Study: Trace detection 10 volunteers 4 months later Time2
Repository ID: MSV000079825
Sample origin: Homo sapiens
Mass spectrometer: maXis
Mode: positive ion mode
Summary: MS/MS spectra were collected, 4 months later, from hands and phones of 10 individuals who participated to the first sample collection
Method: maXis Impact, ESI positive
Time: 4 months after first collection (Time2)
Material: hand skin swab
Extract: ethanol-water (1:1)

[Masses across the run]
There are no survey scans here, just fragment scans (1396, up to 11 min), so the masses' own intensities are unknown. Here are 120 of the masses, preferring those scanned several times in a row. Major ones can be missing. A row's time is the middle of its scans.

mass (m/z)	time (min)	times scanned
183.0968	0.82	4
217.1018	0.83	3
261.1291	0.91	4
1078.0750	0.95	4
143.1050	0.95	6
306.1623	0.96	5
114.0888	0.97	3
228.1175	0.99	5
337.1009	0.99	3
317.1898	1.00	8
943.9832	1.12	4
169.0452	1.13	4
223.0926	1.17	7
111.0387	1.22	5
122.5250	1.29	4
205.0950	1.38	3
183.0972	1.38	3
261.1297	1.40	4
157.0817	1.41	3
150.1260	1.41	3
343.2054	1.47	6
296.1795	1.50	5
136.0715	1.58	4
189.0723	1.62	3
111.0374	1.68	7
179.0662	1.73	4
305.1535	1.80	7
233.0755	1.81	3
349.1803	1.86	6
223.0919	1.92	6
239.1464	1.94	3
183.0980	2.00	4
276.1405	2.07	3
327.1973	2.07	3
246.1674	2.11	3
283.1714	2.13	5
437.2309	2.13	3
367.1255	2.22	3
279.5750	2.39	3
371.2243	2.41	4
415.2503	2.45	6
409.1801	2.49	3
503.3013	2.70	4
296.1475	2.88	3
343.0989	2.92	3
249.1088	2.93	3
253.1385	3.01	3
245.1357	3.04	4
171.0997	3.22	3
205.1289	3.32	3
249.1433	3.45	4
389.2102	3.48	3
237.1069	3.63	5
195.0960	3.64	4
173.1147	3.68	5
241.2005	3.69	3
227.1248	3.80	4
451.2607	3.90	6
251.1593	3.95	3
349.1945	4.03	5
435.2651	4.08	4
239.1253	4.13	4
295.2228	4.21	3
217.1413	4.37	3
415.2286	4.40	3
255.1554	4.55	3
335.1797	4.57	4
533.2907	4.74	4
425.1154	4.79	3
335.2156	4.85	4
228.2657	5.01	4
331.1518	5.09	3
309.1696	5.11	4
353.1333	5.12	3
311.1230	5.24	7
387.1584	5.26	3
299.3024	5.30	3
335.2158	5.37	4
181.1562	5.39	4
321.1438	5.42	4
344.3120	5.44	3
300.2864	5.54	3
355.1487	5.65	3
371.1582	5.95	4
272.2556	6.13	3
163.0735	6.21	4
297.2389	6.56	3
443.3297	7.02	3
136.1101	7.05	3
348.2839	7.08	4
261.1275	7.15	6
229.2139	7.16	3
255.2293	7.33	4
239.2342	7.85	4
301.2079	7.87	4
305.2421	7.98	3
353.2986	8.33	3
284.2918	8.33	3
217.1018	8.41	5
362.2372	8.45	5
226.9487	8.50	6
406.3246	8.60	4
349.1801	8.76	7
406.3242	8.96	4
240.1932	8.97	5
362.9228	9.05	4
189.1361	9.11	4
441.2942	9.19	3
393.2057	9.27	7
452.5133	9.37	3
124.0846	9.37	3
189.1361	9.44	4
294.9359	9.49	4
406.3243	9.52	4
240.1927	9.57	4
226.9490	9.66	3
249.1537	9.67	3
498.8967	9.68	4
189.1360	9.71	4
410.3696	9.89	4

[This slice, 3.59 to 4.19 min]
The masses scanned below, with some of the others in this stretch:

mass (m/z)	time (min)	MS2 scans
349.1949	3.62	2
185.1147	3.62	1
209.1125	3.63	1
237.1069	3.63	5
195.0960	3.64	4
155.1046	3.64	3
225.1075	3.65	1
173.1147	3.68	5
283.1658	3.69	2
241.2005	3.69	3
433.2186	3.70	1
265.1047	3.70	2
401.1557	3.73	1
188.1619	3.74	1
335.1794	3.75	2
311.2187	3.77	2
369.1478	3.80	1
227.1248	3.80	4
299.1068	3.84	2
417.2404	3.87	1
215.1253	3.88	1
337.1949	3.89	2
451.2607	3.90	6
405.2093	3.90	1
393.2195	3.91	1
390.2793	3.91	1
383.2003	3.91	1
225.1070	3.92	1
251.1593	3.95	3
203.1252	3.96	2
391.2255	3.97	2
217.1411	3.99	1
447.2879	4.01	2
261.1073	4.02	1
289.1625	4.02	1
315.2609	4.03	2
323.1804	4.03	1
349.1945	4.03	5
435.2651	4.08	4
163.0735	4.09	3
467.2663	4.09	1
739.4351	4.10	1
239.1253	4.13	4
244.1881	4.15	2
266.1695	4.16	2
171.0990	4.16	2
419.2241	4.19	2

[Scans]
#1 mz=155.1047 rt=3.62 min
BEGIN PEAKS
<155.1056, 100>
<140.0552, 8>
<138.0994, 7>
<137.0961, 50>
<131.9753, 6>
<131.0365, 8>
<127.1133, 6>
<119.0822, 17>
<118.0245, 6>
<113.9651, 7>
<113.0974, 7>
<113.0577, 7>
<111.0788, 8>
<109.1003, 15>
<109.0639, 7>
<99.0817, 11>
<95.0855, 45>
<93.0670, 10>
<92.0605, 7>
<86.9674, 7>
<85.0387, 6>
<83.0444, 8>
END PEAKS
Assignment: Ion formula probably C9H15O2+. Confidence 0.86.
Chance of each structure for C9H14O2 [M+H]+:
  Octahydrocoumarin, trans-(-)-, O=C1CCC2CCCCC2O1: 0.14
  5-pent-4-enyloxolan-2-one, C=CCCCC1CCC(=O)O1: 0.04
  5-(1-methylcyclobutyl)oxolan-2-one, CC1(C2CCC(=O)O2)CCC1: 0.03
  something else: 0.79
Peak formulas, by exact mass:
  155.1056 precursor
  137.0961 C9H13O+
  127.1133 C8H15O+
  113.0974 C7H13O+
  113.0577 C6H9O2+
  111.0788 C7H11O+
  109.1003 C8H13+
  109.0639 C7H9O+
  99.0817 C6H11O+
  95.0855 C7H11+

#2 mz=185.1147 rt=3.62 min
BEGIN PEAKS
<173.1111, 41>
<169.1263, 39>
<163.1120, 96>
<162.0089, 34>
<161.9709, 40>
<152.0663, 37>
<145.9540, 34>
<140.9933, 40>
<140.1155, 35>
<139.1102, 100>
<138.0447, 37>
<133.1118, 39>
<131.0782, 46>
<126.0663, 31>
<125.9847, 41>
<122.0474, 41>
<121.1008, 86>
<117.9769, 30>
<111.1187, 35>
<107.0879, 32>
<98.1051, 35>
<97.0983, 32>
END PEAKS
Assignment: Ion formula probably C10H17O3+. This scan alone may not settle the call. Some main peaks are unassigned, so the spectrum may be mixed.

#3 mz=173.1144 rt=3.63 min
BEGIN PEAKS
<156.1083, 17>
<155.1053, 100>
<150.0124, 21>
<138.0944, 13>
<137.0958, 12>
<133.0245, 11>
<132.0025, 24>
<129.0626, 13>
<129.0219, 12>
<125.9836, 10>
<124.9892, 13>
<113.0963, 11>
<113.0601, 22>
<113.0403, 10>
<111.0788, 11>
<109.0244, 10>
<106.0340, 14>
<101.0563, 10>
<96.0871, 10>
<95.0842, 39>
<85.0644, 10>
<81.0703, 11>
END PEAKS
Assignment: Ion formula probably C9H17O3+. This scan alone may not settle the call. Confidence 0.79.
Peak formulas, by exact mass:
  155.1053 C9H15O2+
  137.0958 C9H13O+
  113.0963 C7H13O+
  113.0601 C6H9O2+
  111.0788 C7H11O+
  95.0842 C7H11+
  85.0644 C5H9O+
  81.0703 C6H9+

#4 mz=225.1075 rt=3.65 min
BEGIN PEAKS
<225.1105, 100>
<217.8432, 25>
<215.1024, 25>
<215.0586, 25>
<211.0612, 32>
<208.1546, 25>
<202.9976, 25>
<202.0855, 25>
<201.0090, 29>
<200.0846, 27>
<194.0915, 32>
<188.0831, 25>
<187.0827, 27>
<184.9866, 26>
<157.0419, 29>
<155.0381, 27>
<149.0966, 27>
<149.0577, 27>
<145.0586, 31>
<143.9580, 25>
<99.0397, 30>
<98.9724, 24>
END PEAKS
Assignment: Ion formula probably C10H18NaO4+. Another ion of the same compound would help confirm this. Some main peaks are unassigned, so the spectrum may be mixed.

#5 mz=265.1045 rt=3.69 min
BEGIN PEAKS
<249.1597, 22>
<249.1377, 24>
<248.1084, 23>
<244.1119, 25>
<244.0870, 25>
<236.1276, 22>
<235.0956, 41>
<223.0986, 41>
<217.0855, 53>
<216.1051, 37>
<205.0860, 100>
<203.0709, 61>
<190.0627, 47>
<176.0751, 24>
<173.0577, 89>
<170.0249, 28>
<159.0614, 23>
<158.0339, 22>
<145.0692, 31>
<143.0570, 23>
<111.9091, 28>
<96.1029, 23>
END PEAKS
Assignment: Composition C14H17O5+; not identified further. This scan alone may not settle the call. Some main peaks are unassigned, so the spectrum may be mixed.

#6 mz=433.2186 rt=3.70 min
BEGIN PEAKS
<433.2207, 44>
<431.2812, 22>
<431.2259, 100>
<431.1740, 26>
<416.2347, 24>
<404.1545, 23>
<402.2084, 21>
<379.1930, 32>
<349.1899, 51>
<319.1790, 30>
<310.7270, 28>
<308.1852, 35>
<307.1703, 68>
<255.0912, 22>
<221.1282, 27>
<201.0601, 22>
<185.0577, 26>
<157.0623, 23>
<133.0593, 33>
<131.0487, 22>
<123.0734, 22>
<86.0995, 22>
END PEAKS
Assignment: Composition C24H33O7+; not identified further. This scan alone may not settle the call. Some main peaks are unassigned, so the spectrum may be mixed.

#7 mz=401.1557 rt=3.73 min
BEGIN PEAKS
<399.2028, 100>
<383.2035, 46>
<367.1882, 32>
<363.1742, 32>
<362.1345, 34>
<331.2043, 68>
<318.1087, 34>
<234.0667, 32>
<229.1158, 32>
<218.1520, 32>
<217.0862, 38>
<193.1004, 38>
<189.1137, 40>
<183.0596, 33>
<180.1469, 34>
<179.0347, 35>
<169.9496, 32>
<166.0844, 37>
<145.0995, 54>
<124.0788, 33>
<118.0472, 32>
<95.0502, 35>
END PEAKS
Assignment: Ion formula probably C22H25O7+. This scan alone may not settle the call. Some main peaks are unassigned, so the spectrum may be mixed.

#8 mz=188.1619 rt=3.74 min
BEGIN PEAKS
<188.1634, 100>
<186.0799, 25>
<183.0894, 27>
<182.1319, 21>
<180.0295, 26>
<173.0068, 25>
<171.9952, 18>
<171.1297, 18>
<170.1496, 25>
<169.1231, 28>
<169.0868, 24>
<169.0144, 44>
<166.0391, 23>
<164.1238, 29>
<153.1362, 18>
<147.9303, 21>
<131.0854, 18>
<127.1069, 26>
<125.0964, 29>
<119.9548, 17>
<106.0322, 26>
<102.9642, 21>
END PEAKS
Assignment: Ion formula probably C10H22NO2+. This scan alone may not settle the call. Some main peaks are unassigned, so the spectrum may be mixed.

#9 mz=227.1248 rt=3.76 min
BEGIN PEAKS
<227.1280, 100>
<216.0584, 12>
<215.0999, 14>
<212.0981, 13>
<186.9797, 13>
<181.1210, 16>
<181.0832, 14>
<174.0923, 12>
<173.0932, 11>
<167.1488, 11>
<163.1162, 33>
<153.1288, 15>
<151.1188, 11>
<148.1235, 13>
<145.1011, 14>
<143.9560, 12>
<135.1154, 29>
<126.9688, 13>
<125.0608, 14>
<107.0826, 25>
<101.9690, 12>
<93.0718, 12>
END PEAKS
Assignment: Composition C12H19O4+; not identified further. This scan alone may not settle the call. Some main peaks are unassigned, so the spectrum may be mixed.

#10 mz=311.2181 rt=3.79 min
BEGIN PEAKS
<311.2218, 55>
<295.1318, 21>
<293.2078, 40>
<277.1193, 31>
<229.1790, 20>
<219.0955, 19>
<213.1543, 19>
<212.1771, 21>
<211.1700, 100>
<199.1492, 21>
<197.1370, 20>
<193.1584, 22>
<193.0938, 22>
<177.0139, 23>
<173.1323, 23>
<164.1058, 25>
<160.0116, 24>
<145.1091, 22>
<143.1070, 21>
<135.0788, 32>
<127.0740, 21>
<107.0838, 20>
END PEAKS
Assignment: Ion formula probably C18H31O4+. This scan alone may not settle the call. Some main peaks are unassigned, so the spectrum may be mixed.

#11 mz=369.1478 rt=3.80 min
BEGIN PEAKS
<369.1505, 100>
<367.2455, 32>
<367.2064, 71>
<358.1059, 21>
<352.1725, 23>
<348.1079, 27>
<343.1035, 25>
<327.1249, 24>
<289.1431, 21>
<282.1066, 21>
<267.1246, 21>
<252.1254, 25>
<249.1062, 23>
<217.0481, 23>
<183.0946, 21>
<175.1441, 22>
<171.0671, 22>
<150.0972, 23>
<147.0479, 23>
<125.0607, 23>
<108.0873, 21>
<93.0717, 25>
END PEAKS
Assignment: Ion formula probably C16H26NaO8+. Another ion of the same compound would help confirm this. Some main peaks are unassigned, so the spectrum may be mixed.

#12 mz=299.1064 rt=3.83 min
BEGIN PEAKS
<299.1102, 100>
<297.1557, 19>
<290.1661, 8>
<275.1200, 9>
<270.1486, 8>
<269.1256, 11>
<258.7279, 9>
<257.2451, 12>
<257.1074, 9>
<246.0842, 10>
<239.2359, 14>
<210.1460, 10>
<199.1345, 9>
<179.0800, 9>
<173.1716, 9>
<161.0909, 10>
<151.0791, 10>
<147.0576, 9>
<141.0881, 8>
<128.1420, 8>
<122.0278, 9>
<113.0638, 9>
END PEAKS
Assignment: Ion formula probably C12H20NaO7+. Another ion of the same compound would help confirm this.

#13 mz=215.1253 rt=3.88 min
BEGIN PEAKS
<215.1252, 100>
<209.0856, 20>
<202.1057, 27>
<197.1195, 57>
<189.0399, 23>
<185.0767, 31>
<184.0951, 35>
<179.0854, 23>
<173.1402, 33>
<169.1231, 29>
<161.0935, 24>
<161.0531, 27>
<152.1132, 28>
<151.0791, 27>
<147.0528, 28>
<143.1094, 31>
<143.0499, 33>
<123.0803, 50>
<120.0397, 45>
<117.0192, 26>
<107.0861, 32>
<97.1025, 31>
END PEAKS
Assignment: Ion formula probably C11H19O4+. This scan alone may not settle the call. Some main peaks are unassigned, so the spectrum may be mixed.

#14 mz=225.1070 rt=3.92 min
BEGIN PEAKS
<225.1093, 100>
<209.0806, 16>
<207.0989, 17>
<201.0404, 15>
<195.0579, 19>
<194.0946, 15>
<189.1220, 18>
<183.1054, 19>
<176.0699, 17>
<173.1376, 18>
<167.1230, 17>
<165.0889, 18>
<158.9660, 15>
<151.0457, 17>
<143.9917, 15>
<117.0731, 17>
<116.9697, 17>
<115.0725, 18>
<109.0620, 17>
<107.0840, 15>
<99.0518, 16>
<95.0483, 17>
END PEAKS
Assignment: Ion formula probably C10H18NaO4+. Another ion of the same compound would help confirm this. Some main peaks are unassigned, so the spectrum may be mixed.

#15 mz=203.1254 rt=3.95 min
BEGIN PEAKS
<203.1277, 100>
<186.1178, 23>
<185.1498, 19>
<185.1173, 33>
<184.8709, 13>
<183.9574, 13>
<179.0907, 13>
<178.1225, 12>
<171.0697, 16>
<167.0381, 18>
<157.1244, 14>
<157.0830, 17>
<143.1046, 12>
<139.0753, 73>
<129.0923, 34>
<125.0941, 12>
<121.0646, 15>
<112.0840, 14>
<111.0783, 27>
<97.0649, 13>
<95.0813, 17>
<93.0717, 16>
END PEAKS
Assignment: Ion formula probably C10H19O4+. This scan alone may not settle the call.

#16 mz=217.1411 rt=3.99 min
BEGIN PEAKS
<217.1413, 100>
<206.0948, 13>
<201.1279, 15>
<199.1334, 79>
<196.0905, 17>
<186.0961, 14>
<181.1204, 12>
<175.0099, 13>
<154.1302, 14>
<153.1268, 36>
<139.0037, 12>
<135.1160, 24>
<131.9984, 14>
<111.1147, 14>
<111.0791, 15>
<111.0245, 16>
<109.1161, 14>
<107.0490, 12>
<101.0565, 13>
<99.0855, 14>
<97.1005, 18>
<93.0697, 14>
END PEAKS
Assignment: Tentatively Undecanedioic acid, O=C(O)CCCCCCCCCC(=O)O (C11H20O4, [M+H]+). Confidence 0.58.
Chance of each structure for C11H20O4 [M+H]+:
  Undecanedioic acid, O=C(O)CCCCCCCCCC(=O)O: 0.58
  something else: 0.42
Peak formulas, by exact mass:
  217.1413 precursor
  199.1334 C11H19O3+
  181.1204 C11H17O2+
  153.1268 C10H17O+
  135.1160 C10H15+
  111.0791 C7H11O+
  107.0490 C7H7O+
  97.1005 C7H13+
  93.0697 C7H9+

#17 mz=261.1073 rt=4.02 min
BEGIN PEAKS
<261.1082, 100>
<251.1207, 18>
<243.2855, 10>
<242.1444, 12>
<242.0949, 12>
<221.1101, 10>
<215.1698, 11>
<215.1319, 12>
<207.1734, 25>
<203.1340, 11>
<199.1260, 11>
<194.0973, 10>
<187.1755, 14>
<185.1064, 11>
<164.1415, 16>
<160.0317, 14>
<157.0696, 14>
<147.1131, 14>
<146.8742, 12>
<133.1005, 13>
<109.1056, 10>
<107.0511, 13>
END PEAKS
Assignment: Ion formula probably C13H18NaO4+. Another ion of the same compound would help confirm this. Some main peaks are unassigned, so the spectrum may be mixed.

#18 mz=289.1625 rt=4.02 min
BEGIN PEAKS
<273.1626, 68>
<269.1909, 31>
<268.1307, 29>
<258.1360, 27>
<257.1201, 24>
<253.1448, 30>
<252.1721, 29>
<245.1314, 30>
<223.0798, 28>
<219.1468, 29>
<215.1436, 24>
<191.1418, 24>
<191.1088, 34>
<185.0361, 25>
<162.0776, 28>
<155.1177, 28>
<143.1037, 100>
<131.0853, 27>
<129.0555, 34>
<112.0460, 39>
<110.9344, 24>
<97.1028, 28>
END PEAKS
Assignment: Ion formula probably C14H25O6+. This scan alone may not settle the call. Some main peaks are unassigned, so the spectrum may be mixed.

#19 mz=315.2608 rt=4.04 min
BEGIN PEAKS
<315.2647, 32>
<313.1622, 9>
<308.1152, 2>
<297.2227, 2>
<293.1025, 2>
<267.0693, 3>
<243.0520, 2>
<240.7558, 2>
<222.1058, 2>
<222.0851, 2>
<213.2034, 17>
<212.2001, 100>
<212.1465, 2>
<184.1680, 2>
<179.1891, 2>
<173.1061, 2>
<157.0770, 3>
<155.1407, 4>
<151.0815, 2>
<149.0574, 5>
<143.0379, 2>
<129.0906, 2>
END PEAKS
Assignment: Tentatively 2-[3-(decanoylamino)propyl-dimethylazaniumyl]acetate, CCCCCCCCCC(=O)NCCC[N+](C)(C)CC(=O)[O-] (C17H34N2O3, [M+H]+). This scan alone may not settle the call. Confidence 0.61.
Chance of each structure for C17H34N2O3 [M+H]+:
  2-[3-(decanoylamino)propyl-dimethylazaniumyl]acetate, CCCCCCCCCC(=O)NCCC[N+](C)(C)CC(=O)[O-]: 0.61
  something else: 0.39
Peak formulas, by exact mass:
  315.2647 precursor
  212.2001 C13H26NO+

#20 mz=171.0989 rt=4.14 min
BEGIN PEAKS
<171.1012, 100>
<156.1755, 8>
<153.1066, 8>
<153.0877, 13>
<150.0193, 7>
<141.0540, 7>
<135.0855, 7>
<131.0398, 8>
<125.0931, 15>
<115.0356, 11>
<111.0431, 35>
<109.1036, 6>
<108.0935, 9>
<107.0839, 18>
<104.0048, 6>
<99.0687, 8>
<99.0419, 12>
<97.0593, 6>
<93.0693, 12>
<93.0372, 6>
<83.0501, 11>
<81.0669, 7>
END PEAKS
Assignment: Composition C9H15O3+; not identified further. This scan alone may not settle the call.

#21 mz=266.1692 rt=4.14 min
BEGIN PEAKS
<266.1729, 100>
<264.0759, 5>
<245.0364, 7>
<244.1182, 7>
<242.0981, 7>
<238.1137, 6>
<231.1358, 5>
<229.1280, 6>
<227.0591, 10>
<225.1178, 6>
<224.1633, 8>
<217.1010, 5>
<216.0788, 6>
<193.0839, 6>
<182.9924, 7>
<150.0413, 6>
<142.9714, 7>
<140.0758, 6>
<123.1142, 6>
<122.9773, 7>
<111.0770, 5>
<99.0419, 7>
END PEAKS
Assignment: Ion formula probably C13H25NNaO3+. Another ion of the same compound would help confirm this.

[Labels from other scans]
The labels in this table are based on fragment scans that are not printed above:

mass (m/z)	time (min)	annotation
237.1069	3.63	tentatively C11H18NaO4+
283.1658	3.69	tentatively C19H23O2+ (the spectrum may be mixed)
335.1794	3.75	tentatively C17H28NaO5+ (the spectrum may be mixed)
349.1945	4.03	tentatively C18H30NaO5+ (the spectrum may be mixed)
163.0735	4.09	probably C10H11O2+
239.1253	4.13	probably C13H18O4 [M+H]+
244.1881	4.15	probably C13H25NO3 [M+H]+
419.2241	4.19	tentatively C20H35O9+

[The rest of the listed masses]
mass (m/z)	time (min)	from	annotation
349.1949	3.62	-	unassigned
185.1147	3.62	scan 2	tentatively C10H17O3+ (the spectrum may be mixed)
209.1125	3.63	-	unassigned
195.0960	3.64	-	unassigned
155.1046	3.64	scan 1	tentatively C9H15O2+
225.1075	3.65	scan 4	tentatively C10H18NaO4+ (the spectrum may be mixed)
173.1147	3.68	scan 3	tentatively C9H17O3+
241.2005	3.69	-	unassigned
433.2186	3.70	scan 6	probably C24H33O7+ (the spectrum may be mixed)
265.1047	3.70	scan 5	probably C14H17O5+ (the spectrum may be mixed)
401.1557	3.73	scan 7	tentatively C22H25O7+ (the spectrum may be mixed)
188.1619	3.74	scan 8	tentatively C10H22NO2+ (the spectrum may be mixed)
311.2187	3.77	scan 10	tentatively C18H31O4+ (the spectrum may be mixed)
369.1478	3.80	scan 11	tentatively C16H26NaO8+ (the spectrum may be mixed)
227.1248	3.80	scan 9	probably C12H19O4+ (the spectrum may be mixed)
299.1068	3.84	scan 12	tentatively C12H20NaO7+
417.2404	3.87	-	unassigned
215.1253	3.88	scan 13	tentatively C11H19O4+ (the spectrum may be mixed)
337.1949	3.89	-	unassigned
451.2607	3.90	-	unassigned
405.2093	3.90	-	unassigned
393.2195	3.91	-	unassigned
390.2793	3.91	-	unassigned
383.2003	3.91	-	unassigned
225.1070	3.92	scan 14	tentatively C10H18NaO4+ (the spectrum may be mixed)
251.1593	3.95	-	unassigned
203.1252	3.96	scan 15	tentatively C10H19O4+
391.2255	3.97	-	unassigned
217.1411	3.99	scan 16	tentatively Undecanedioic acid, C11H20O4 [M+H]+
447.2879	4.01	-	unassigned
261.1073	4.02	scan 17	tentatively C13H18NaO4+ (the spectrum may be mixed)
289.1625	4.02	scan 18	tentatively C14H25O6+ (the spectrum may be mixed)
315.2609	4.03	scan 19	tentatively 2-[3-(decanoylamino)propyl-dimethylazaniumyl]acetate, C17H34N2O3 [M+H]+, usually a lab contaminant
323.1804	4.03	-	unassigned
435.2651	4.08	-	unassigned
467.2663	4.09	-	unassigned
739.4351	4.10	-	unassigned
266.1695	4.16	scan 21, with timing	probably [M+Na]+ of the molecule that gives 244.1881 (C13H25NO3)
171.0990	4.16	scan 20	probably C9H15O3+

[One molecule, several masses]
- At 4.15 min, 2 masses probably come from one molecule, C13H25NO3: 244.1881 [M+H]+ and 266.1695 [M+Na]+.